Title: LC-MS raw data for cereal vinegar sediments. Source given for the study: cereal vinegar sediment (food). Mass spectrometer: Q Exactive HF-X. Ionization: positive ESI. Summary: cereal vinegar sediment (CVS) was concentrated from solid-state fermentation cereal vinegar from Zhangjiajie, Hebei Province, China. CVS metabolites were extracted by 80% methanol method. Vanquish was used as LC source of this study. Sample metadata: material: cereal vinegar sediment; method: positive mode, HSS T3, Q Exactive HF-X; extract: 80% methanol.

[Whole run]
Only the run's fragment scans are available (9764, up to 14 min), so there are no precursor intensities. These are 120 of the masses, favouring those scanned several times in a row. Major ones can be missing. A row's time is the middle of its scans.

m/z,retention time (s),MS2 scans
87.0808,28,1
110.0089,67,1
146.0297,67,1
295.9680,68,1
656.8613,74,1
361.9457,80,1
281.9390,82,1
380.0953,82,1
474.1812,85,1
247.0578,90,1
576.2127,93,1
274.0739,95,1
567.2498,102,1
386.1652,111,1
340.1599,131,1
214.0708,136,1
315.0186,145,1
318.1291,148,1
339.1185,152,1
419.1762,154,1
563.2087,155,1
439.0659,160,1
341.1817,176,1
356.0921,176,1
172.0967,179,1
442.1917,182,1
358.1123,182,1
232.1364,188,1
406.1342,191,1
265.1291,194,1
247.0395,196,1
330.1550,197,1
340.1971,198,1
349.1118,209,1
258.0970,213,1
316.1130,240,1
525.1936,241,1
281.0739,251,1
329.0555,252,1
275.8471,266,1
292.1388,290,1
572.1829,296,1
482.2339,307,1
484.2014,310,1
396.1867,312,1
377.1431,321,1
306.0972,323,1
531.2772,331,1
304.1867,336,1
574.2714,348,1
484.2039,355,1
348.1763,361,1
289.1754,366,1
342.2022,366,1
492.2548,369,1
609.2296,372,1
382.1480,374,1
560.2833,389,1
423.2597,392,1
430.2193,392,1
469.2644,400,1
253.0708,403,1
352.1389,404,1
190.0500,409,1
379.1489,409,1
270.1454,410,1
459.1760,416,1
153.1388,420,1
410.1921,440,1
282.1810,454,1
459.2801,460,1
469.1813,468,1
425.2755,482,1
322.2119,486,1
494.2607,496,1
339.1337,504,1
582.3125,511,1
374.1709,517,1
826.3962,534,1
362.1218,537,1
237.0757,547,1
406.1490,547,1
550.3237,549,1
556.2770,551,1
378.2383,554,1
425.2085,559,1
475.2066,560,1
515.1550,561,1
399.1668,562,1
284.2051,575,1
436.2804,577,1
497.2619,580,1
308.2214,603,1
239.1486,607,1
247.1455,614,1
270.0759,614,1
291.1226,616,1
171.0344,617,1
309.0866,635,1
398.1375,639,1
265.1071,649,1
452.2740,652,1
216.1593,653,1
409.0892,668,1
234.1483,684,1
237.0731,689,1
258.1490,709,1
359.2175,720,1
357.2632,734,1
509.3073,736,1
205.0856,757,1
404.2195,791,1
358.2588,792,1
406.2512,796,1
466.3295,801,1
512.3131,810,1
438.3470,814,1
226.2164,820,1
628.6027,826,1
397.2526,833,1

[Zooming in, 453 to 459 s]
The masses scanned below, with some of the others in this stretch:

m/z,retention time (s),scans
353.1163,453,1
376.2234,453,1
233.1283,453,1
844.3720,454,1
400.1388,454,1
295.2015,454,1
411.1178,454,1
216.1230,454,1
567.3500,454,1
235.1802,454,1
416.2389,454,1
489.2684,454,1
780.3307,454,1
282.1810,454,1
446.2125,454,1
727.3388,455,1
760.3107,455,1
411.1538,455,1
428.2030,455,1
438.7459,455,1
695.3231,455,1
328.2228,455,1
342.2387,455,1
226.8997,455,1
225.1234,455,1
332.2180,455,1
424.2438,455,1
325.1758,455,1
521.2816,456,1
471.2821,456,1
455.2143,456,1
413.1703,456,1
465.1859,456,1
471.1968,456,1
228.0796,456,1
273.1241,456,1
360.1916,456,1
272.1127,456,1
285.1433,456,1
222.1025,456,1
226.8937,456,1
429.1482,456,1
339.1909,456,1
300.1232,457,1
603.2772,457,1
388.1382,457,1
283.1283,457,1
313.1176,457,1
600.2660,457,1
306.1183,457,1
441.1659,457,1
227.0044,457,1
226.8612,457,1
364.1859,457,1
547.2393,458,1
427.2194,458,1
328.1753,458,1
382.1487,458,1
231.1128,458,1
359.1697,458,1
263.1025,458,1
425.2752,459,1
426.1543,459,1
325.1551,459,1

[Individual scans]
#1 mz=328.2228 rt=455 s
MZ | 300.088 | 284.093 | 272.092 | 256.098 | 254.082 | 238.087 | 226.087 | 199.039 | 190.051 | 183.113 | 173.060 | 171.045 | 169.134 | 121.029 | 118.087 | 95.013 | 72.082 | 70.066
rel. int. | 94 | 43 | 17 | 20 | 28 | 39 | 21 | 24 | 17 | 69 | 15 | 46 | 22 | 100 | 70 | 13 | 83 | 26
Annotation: Ion formula probably C16H30N3O4+. Estimated probability 0.56.
Annotated peaks: 183.113: C9H15N2O2+; 173.060: C11H9O2+; 171.045: C11H7O2+; 169.134: C9H17N2O+; 121.029: C7H5O2+; 118.087: C5H12NO2+; 95.013: C5H3O2+; 72.082: C4H10N+; 70.066: C4H8N+

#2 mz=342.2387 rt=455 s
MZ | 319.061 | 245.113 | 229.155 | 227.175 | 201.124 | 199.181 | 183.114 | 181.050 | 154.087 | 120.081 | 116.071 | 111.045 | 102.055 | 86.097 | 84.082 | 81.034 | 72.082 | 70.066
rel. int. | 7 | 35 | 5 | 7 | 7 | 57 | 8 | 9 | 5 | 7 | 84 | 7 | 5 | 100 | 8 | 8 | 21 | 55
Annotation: [M+H]+ of C17H31N3O4; a weak lead is Ile-Ile-Pro, CCC(C)C(N)C(=O)NC(C(=O)N1CCCC1C(=O)O)C(C)CC or something close to it. Estimated probability 0.52. Likely class: Carboxylic acids and derivatives.
Annotated peaks: 229.155: C11H21N2O3+; 201.124: C9H17N2O3+; 199.181: C11H23N2O+; 183.114: C9H15N2O2+; 181.050: C9H9O4+; 154.087: C8H12NO2+; 120.081: C8H10N+; 116.071: C5H10NO2+; 111.045: C6H7O2+; 102.055: C4H8NO2+; 86.097: C5H12N+; 84.082: C5H10N+; 81.034: C5H5O+; 72.082: C4H10N+; 70.066: C4H8N+
Possible structures for C17H31N3O4 [M+H]+ (probability): Ile-Ile-Pro, CCC(C)C(N)C(=O)NC(C(=O)N1CCCC1C(=O)O)C(C)CC: 24%; Ile-Leu-Pro, CCC(C)C(N)C(=O)NC(CC(C)C)C(=O)N1CCCC1C(=O)O: 8%; Leu-Ile-Pro, CCC(C)C(NC(=O)C(N)CC(C)C)C(=O)N1CCCC1C(=O)O: 5%; Leu-Leu-Pro, CC(C)CC(N)C(=O)NC(CC(C)C)C(=O)N1CCCC1C(=O)O: 5%; something else: 58%

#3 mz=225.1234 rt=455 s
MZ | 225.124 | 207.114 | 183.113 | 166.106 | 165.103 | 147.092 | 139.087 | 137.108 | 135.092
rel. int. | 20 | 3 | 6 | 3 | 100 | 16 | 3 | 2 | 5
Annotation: Likely formula C11H16N2O3 ([M+H]+, ion C11H17N2O3+). Estimated probability 0.94.
Annotated peaks: 225.124: precursor; 183.113: C9H15N2O2+ (C2H2O lost); 165.103: C9H13N2O+ (C2H4O2 lost); 147.092: C9H11N2+ (C2H6O3 lost); 135.092: C8H11N2+ (C3H6O3 lost)

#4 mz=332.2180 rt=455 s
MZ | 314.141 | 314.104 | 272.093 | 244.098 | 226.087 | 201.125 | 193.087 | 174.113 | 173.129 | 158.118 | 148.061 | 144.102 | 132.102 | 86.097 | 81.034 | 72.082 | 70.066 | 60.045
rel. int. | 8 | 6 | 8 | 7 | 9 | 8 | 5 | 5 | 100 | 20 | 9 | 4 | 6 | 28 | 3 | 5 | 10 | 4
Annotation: Likely formula C15H29N3O5 ([M+H]+, ion C15H30N3O5+). Estimated probability 0.98.
Annotated peaks: 201.125: C9H17N2O3+; 174.113: C8H16NO3+; 173.129: C8H17N2O2+; 158.118: C8H16NO2+; 148.061: C5H10NO4+; 144.102: C7H14NO2+; 132.102: C6H14NO2+; 86.097: C5H12N+; 72.082: C4H10N+; 70.066: C4H8N+; 60.045: C2H6NO+

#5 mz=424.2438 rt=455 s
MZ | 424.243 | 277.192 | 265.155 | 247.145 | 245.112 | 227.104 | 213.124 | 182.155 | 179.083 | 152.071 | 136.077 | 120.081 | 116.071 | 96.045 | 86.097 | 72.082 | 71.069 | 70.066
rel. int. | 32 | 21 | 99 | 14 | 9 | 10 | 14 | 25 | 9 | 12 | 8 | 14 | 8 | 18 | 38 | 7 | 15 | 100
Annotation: Ion formula probably C21H34N3O6+. Estimated probability 0.53.
Annotated peaks: 424.243: precursor; 277.192: C16H25N2O2+; 265.155: C14H21N2O3+; 247.145: C14H19N2O2+; 227.104: C10H15N2O4+; 213.124: C10H17N2O3+; 182.155: C11H20NO+; 179.083: C9H11N2O2+; 152.071: C8H10NO2+; 136.077: C8H10NO+; 120.081: C8H10N+; 116.071: C5H10NO2+; 96.045: C5H6NO+; 86.097: C5H12N+; 72.082: C4H10N+; 70.066: C4H8N+

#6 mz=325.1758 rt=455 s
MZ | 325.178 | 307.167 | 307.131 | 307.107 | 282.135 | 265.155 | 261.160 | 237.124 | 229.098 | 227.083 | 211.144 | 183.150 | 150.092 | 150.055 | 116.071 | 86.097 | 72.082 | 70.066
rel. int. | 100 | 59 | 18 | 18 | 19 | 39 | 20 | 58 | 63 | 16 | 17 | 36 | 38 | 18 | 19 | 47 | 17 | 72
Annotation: Ion formula probably C16H25N2O5+. Estimated probability 0.82.
Annotated peaks: 325.178: precursor; 307.167: C16H23N2O4+ (H2O lost); 282.135: C14H20NO5+ (C2H5N lost); 265.155: C14H21N2O3+ (C2H4O2 lost); 261.160: C15H21N2O2+ (CH2O2 + H2O lost); 237.124: C12H17N2O3+ (C4H8O2 lost); 229.098: C13H13N2O2+; 227.083: C13H11N2O2+; 211.144: C11H19N2O2+; 183.150: C10H19N2O+; 150.092: C9H12NO+; 150.055: C8H8NO2+; 116.071: C5H10NO2+; 86.097: C5H12N+; 72.082: C4H10N+; 70.066: C4H8N+

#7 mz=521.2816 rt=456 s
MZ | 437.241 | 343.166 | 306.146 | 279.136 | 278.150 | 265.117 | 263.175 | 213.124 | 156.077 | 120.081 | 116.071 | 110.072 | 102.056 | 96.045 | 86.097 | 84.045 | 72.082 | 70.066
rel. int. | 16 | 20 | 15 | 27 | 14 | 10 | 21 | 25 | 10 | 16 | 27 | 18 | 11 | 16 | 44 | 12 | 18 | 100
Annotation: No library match. No formula scored well. Fragments with one fitting formula: 156.077 C6H10N3O2+, 120.081 C8H10N+, 116.071 C5H10NO2+, 110.072 C5H8N3+, 102.056 C4H8NO2+, 96.045 C5H6NO+, 86.097 C5H12N+, 84.045 C4H6NO+, 72.082 C4H10N+, 70.066 C4H8N+. Often a marker: 120.081 (phenylalanine immonium), 110.072 (histidine immonium), 86.097 (leucine or isoleucine immonium); isomers are possible.

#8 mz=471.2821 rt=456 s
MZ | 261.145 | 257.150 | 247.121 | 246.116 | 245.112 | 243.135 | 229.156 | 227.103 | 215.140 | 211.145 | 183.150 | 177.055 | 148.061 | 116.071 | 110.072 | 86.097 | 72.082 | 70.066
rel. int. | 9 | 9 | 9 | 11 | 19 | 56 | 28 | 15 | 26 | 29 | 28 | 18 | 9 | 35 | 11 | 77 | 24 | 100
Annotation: Likely formula C22H38N4O7 ([M+H]+, ion C22H39N4O7+). Estimated probability 0.96.
Annotated peaks: 261.145: C11H21N2O5+; 257.150: C12H21N2O4+; 247.121: C12H15N4O2+; 246.116: C17H14N2+•; 243.135: C11H19N2O4+; 229.156: C11H21N2O3+; 227.103: C10H15N2O4+; 215.140: C10H19N2O3+; 211.145: C11H19N2O2+; 183.150: C10H19N2O+; 177.055: C10H9O3+; 148.061: C5H10NO4+; 116.071: C5H10NO2+; 110.072: C5H8N3+; 86.097: C5H12N+; 72.082: C4H10N+; 70.066: C4H8N+

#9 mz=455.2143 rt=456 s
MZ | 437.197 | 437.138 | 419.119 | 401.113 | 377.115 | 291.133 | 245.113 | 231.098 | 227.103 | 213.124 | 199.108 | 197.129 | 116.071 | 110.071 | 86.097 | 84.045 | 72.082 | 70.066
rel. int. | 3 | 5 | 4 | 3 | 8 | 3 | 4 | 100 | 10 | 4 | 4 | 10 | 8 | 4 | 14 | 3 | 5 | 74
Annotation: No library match. No formula scored well. Fragments with one fitting formula: 116.071 C5H10NO2+, 86.097 C5H12N+, 70.066 C4H8N+. Often a marker: 70.066 (proline immonium); isomers are possible.

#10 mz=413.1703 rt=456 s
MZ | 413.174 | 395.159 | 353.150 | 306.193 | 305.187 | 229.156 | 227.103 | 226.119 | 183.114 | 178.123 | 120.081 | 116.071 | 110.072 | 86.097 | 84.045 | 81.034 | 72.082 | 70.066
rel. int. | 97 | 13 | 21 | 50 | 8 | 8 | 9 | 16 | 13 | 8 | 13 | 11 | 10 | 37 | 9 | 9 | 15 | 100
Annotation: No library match. No formula scored well. Losses from the precursor: C2H4O2 to 353.150. Fragments with one fitting formula: 120.081 C8H10N+, 116.071 C5H10NO2+, 110.072 C5H8N3+, 86.097 C5H12N+, 84.045 C4H6NO+, 81.034 C5H5O+, 72.082 C4H10N+, 70.066 C4H8N+. Often a marker: 86.097 (leucine or isoleucine immonium), 70.066 (proline immonium); isomers are possible.

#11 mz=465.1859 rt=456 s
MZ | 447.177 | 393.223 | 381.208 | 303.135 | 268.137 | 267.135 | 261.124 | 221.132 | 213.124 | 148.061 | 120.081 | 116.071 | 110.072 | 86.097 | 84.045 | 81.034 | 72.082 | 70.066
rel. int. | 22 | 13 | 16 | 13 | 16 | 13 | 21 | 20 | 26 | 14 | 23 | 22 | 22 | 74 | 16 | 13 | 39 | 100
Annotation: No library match. No formula scored well. Losses from the precursor: H2O to 447.177, C6H10O5 to 303.135. Fragments with one fitting formula: 120.081 C8H10N+, 116.071 C5H10NO2+, 110.072 C5H8N3+, 86.097 C5H12N+, 84.045 C4H6NO+, 81.034 C5H5O+, 72.082 C4H10N+, 70.066 C4H8N+. Often a marker: 120.081 (phenylalanine immonium), 110.072 (histidine immonium), 86.097 (leucine or isoleucine immonium); isomers are possible.

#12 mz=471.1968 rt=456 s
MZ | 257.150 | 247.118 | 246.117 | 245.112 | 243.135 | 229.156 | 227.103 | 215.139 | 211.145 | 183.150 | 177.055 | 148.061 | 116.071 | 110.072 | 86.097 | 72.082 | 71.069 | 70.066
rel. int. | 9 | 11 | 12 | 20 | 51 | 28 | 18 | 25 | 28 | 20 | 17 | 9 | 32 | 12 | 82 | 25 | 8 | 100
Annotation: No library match. Formula candidates: C21H31N2O10+, score 0.62. Assuming C21H31N2O10+: fragments: 257.150 C12H21N2O4+, 247.118 C11H19O6+, 243.135 C11H19N2O4+, 229.156 C11H21N2O3+, 227.103 C10H15N2O4+, 215.139 C10H19N2O3+, 211.145 C11H19N2O2+, 183.150 C10H19N2O+, 177.055 C10H9O3+, 148.061 C5H10NO4+, 116.071 C5H10NO2+, 86.097 C5H12N+, 72.082 C4H10N+, 70.066 C4H8N+.

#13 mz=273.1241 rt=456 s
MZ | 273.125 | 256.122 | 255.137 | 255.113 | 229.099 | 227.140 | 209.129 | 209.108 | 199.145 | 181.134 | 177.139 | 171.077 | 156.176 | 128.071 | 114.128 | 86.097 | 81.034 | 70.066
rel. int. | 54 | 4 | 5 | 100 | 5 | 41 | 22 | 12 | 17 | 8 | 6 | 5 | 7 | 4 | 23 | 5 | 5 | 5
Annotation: Ion formula C15H17N2O3+; adduct and structure open. Estimated probability 0.97.
Annotated peaks: 273.125: precursor; 255.113: C15H15N2O2+ (H2O lost); 209.108: C14H13N2+ (CH2O2 + H2O lost); 171.077: C7H11N2O3+; 128.071: C6H10NO2+; 86.097: C5H12N+; 81.034: C5H5O+; 70.066: C4H8N+

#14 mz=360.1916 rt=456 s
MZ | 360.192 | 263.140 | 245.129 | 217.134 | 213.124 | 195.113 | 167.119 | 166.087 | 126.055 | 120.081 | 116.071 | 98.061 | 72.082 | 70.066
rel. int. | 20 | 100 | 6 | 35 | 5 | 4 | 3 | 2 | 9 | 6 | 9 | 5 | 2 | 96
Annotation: [M+H]+ of C19H25N3O4; a weak lead is Pro-Pro-Phe, O=C(O)C(Cc1ccccc1)NC(=O)C1CCCN1C(=O)C1CCCN1 or something close to it. Estimated probability 0.52. Likely class: Polypeptides.
Annotated peaks: 360.192: precursor; 263.140: C14H19N2O3+ (C5H7NO lost); 245.129: C14H17N2O2+; 217.134: C13H17N2O+; 213.124: C10H17N2O3+; 195.113: C10H15N2O2+; 126.055: C6H8NO2+; 120.081: C8H10N+; 116.071: C5H10NO2+; 98.061: C5H8NO+; 70.066: C4H8N+
Possible structures for C19H25N3O4 [M+H]+ (probability): Pro-Pro-Phe, O=C(O)C(Cc1ccccc1)NC(=O)C1CCCN1C(=O)C1CCCN1: 41%; something else: 59%

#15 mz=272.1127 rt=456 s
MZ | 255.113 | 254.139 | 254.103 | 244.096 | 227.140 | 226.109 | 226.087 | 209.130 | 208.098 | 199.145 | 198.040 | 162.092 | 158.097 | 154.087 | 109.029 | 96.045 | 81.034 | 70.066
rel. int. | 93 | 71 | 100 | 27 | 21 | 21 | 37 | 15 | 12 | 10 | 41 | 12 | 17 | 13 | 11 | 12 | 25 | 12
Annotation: Likely formula C12H17NO6 ([M+H]+, ion C12H18NO6+). Estimated probability 0.92.
Annotated peaks: 254.103: C12H16NO5+ (H2O lost); 226.109: C11H16NO4+ (CH2O2 lost); 208.098: C11H14NO3+ (CH2O2 + H2O lost); 198.040: C8H8NO5+ (C4H10O lost); 162.092: C10H12NO+; 158.097: C11H12N+; 154.087: C8H12NO2+; 109.029: C6H5O2+; 96.045: C5H6NO+; 81.034: C5H5O+; 70.066: C4H8N+

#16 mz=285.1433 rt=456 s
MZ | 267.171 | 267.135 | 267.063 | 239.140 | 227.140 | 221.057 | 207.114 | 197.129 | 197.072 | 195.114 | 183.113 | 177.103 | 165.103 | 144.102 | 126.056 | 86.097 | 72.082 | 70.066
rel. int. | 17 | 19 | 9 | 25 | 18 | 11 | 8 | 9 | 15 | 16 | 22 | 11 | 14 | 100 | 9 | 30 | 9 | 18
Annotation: Ion formula probably C13H21N2O5+. Estimated probability 0.72.
Annotated peaks: 267.135: C13H19N2O4+ (H2O lost); 239.140: C12H19N2O3+ (CH2O2 lost); 227.140: C11H19N2O3+ (C2H2O2 lost); 207.114: C11H15N2O2+ (C2H6O3 lost); 197.129: C10H17N2O2+ (C3H4O3 lost); 197.072: C12H9N2O+; 195.114: C10H15N2O2+ (C3H6O3 lost); 183.113: C9H15N2O2+; 177.103: C10H13N2O+; 165.103: C9H13N2O+; 144.102: C7H14NO2+; 126.056: C6H8NO2+; 86.097: C5H12N+; 72.082: C4H10N+; 70.066: C4H8N+

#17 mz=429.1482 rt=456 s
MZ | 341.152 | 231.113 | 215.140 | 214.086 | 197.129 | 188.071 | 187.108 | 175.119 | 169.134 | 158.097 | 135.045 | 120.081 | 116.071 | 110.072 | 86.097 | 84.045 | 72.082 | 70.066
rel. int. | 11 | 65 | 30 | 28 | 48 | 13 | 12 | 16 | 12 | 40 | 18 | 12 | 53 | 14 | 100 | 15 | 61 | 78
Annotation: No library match. Formula candidates: C22H25N2O5S+, score 0.10. Fragments with one fitting formula: 169.134 C9H17N2O+, 158.097 C11H12N+, 120.081 C8H10N+, 116.071 C5H10NO2+, 110.072 C5H8N3+, 86.097 C5H12N+, 84.045 C4H6NO+, 72.082 C4H10N+, 70.066 C4H8N+. Often a marker: 86.097 (leucine or isoleucine immonium), 70.066 (proline immonium); isomers are possible.

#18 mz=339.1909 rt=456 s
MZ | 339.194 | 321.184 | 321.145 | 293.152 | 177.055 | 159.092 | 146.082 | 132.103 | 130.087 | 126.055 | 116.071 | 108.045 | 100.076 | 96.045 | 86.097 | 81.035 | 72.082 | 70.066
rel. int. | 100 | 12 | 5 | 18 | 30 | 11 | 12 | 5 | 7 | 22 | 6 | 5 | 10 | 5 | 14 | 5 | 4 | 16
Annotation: Ion formula probably C17H27N2O5+. Estimated probability 0.81.
Annotated peaks: 339.194: precursor; 177.055: C10H9O3+; 159.092: C10H11N2+; 146.082: C6H12NO3+; 132.103: C6H14NO2+; 130.087: C6H12NO2+; 126.055: C6H8NO2+; 116.071: C5H10NO2+; 108.045: C6H6NO+; 100.076: C5H10NO+; 96.045: C5H6NO+; 86.097: C5H12N+; 81.035: C5H5O+; 72.082: C4H10N+; 70.066: C4H8N+

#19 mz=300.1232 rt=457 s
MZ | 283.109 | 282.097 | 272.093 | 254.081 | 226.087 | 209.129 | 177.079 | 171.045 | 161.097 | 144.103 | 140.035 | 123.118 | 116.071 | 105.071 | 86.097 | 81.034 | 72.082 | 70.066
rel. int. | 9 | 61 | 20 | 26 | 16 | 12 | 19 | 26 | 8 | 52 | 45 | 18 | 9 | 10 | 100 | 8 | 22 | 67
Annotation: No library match. No formula scored well. Losses from the precursor: C2H4 to 272.093. Fragments with one fitting formula: 144.103 C7H14NO2+, 140.035 C6H6NO3+, 123.118 C9H15+, 116.071 C5H10NO2+, 105.071 C8H9+, 86.097 C5H12N+, 81.034 C5H5O+, 72.082 C4H10N+, 70.066 C4H8N+. Often a marker: 86.097 (leucine or isoleucine immonium), 70.066 (proline immonium); isomers are possible.

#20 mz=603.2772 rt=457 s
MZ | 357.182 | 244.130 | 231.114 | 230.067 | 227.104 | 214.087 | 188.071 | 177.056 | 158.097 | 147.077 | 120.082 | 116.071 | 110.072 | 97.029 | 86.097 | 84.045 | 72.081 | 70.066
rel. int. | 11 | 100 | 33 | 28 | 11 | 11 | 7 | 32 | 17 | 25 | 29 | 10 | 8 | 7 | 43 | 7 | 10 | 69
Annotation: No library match. Formula candidates: C28H39N6O9+, score 0.10. Fragments with one fitting formula: 158.097 C11H12N+, 147.077 C5H11N2O3+, 120.082 C8H10N+, 116.071 C5H10NO2+, 110.072 C5H8N3+, 97.029 C5H5O2+, 86.097 C5H12N+, 84.045 C4H6NO+, 72.081 C4H10N+, 70.066 C4H8N+. Often a marker: 120.082 (phenylalanine immonium), 86.097 (leucine or isoleucine immonium), 70.066 (proline immonium); isomers are possible.

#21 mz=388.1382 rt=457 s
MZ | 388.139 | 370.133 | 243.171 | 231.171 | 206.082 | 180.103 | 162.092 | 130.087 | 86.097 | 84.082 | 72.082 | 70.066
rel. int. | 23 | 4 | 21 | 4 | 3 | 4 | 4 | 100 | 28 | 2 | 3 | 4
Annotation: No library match. No formula scored well. Fragments with one fitting formula: 130.087 C6H12NO2+, 86.097 C5H12N+. Often a marker: 86.097 (leucine or isoleucine immonium); isomers are possible.

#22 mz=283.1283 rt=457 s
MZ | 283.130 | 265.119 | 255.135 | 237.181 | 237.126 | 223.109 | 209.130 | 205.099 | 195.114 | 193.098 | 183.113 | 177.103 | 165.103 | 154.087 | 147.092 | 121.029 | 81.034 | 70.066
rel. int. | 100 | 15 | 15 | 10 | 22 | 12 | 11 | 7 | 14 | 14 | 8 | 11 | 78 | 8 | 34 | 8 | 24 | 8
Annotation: Ion formula C13H19N2O5+; adduct and structure open. Estimated probability 0.98.
Annotated peaks: 283.130: precursor; 265.119: C13H17N2O4+ (H2O lost); 255.135: C12H19N2O4+ (CO lost); 223.109: C11H15N2O3+ (C2H4O2 lost); 209.130: C11H17N2O2+ (C2H2O3 lost); 195.114: C10H15N2O2+ (C3H4O3 lost); 193.098: C10H13N2O2+ (C3H6O3 lost); 183.113: C9H15N2O2+; 177.103: C10H13N2O+; 165.103: C9H13N2O+; 154.087: C8H12NO2+; 147.092: C9H11N2+; 121.029: C7H5O2+; 81.034: C5H5O+; 70.066: C4H8N+

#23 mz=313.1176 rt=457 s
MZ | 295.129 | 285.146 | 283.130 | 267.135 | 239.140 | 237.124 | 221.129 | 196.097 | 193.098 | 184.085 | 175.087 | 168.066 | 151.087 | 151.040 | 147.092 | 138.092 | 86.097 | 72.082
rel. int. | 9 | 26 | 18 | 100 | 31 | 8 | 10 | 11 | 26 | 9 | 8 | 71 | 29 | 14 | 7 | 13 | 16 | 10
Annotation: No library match. No formula scored well. Fragments with one fitting formula: 168.066 C8H10NO3+, 151.087 C8H11N2O+, 147.092 C9H11N2+, 138.092 C8H12NO+, 86.097 C5H12N+, 72.082 C4H10N+. Often a marker: 86.097 (leucine or isoleucine immonium); isomers are possible.

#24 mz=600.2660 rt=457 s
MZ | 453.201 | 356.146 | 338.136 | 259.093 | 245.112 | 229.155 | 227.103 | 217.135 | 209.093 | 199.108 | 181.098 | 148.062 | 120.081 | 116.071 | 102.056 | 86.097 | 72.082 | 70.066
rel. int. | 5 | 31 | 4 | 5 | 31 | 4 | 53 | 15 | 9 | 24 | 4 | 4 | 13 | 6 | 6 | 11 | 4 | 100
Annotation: Ion formula C29H38N5O9+; adduct and structure open. This ion alone may not settle the call. Estimated probability 0.91.
Annotated peaks: 453.201: C20H29N4O8+; 356.146: C15H22N3O7+; 338.136: C15H20N3O6+; 259.093: C10H15N2O6+; 245.112: C8H15N5O4+•; 229.155: C11H21N2O3+; 227.103: C10H15N2O4+; 217.135: C13H17N2O+; 209.093: C10H13N2O3+; 199.108: C9H15N2O3+; 120.081: C8H10N+; 116.071: C5H10NO2+; 102.056: C4H8NO2+; 86.097: C5H12N+; 70.066: C4H8N+

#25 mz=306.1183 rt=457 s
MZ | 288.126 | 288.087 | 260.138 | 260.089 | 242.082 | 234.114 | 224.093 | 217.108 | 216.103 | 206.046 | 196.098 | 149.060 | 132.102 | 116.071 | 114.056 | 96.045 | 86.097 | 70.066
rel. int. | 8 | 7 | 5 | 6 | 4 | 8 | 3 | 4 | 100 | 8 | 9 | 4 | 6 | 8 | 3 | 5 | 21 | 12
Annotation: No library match. No formula scored well. Fragments with one fitting formula: 132.102 C6H14NO2+, 116.071 C5H10NO2+, 96.045 C5H6NO+, 86.097 C5H12N+, 70.066 C4H8N+. Often a marker: 86.097 (leucine or isoleucine immonium); isomers are possible.

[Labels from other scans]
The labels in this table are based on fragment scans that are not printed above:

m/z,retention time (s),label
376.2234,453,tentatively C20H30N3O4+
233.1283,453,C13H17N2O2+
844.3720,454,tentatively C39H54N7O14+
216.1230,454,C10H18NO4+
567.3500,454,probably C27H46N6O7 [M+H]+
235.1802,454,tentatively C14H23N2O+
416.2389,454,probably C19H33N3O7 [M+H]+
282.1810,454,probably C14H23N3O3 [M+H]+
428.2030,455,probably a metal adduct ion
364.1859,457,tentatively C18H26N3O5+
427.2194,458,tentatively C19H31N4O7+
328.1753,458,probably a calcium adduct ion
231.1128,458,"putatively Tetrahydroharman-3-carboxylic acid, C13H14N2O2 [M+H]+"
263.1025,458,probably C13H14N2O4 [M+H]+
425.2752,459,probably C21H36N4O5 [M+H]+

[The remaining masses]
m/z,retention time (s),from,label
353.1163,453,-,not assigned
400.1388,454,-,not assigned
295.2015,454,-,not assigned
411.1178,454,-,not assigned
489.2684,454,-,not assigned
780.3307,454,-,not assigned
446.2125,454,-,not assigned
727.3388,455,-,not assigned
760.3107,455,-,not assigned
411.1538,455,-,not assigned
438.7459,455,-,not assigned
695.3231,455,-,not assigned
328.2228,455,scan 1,tentatively C16H30N3O4+
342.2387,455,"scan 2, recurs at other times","tentatively Ile-Ile-Pro or an isomer, C17H31N3O4 [M+H]+ (perhaps background, or a peak's tail)"
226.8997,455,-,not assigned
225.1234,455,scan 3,probably C11H16N2O3 [M+H]+
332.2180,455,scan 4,probably C15H29N3O5 [M+H]+
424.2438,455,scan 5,tentatively C21H34N3O6+
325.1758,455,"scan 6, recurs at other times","tentatively C16H25N2O5+ (perhaps background, or a peak's tail)"
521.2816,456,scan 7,not assigned
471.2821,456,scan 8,probably C22H38N4O7 [M+H]+
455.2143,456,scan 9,not assigned
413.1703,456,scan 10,not assigned
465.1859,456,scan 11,not assigned
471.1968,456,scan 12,not assigned
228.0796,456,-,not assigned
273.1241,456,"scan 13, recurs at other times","C15H17N2O3+ (perhaps background, or a peak's tail)"
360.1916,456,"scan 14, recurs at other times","tentatively Pro-Pro-Phe or an isomer, C19H25N3O4 [M+H]+ (perhaps background, or a peak's tail)"
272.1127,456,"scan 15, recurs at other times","probably C12H17NO6 [M+H]+ (perhaps background, or a peak's tail)"
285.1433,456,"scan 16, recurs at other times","tentatively C13H21N2O5+ (perhaps background, or a peak's tail)"
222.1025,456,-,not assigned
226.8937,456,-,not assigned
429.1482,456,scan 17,not assigned
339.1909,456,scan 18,tentatively C17H27N2O5+
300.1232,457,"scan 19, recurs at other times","not assigned (perhaps background, or a peak's tail)"
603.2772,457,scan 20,not assigned
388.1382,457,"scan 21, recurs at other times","not assigned (perhaps background, or a peak's tail)"
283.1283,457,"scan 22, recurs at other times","C13H19N2O5+ (perhaps background, or a peak's tail)"
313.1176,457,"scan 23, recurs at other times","not assigned (perhaps background, or a peak's tail)"
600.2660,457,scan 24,probably C29H38N5O9+
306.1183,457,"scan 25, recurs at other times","not assigned (perhaps background, or a peak's tail)"
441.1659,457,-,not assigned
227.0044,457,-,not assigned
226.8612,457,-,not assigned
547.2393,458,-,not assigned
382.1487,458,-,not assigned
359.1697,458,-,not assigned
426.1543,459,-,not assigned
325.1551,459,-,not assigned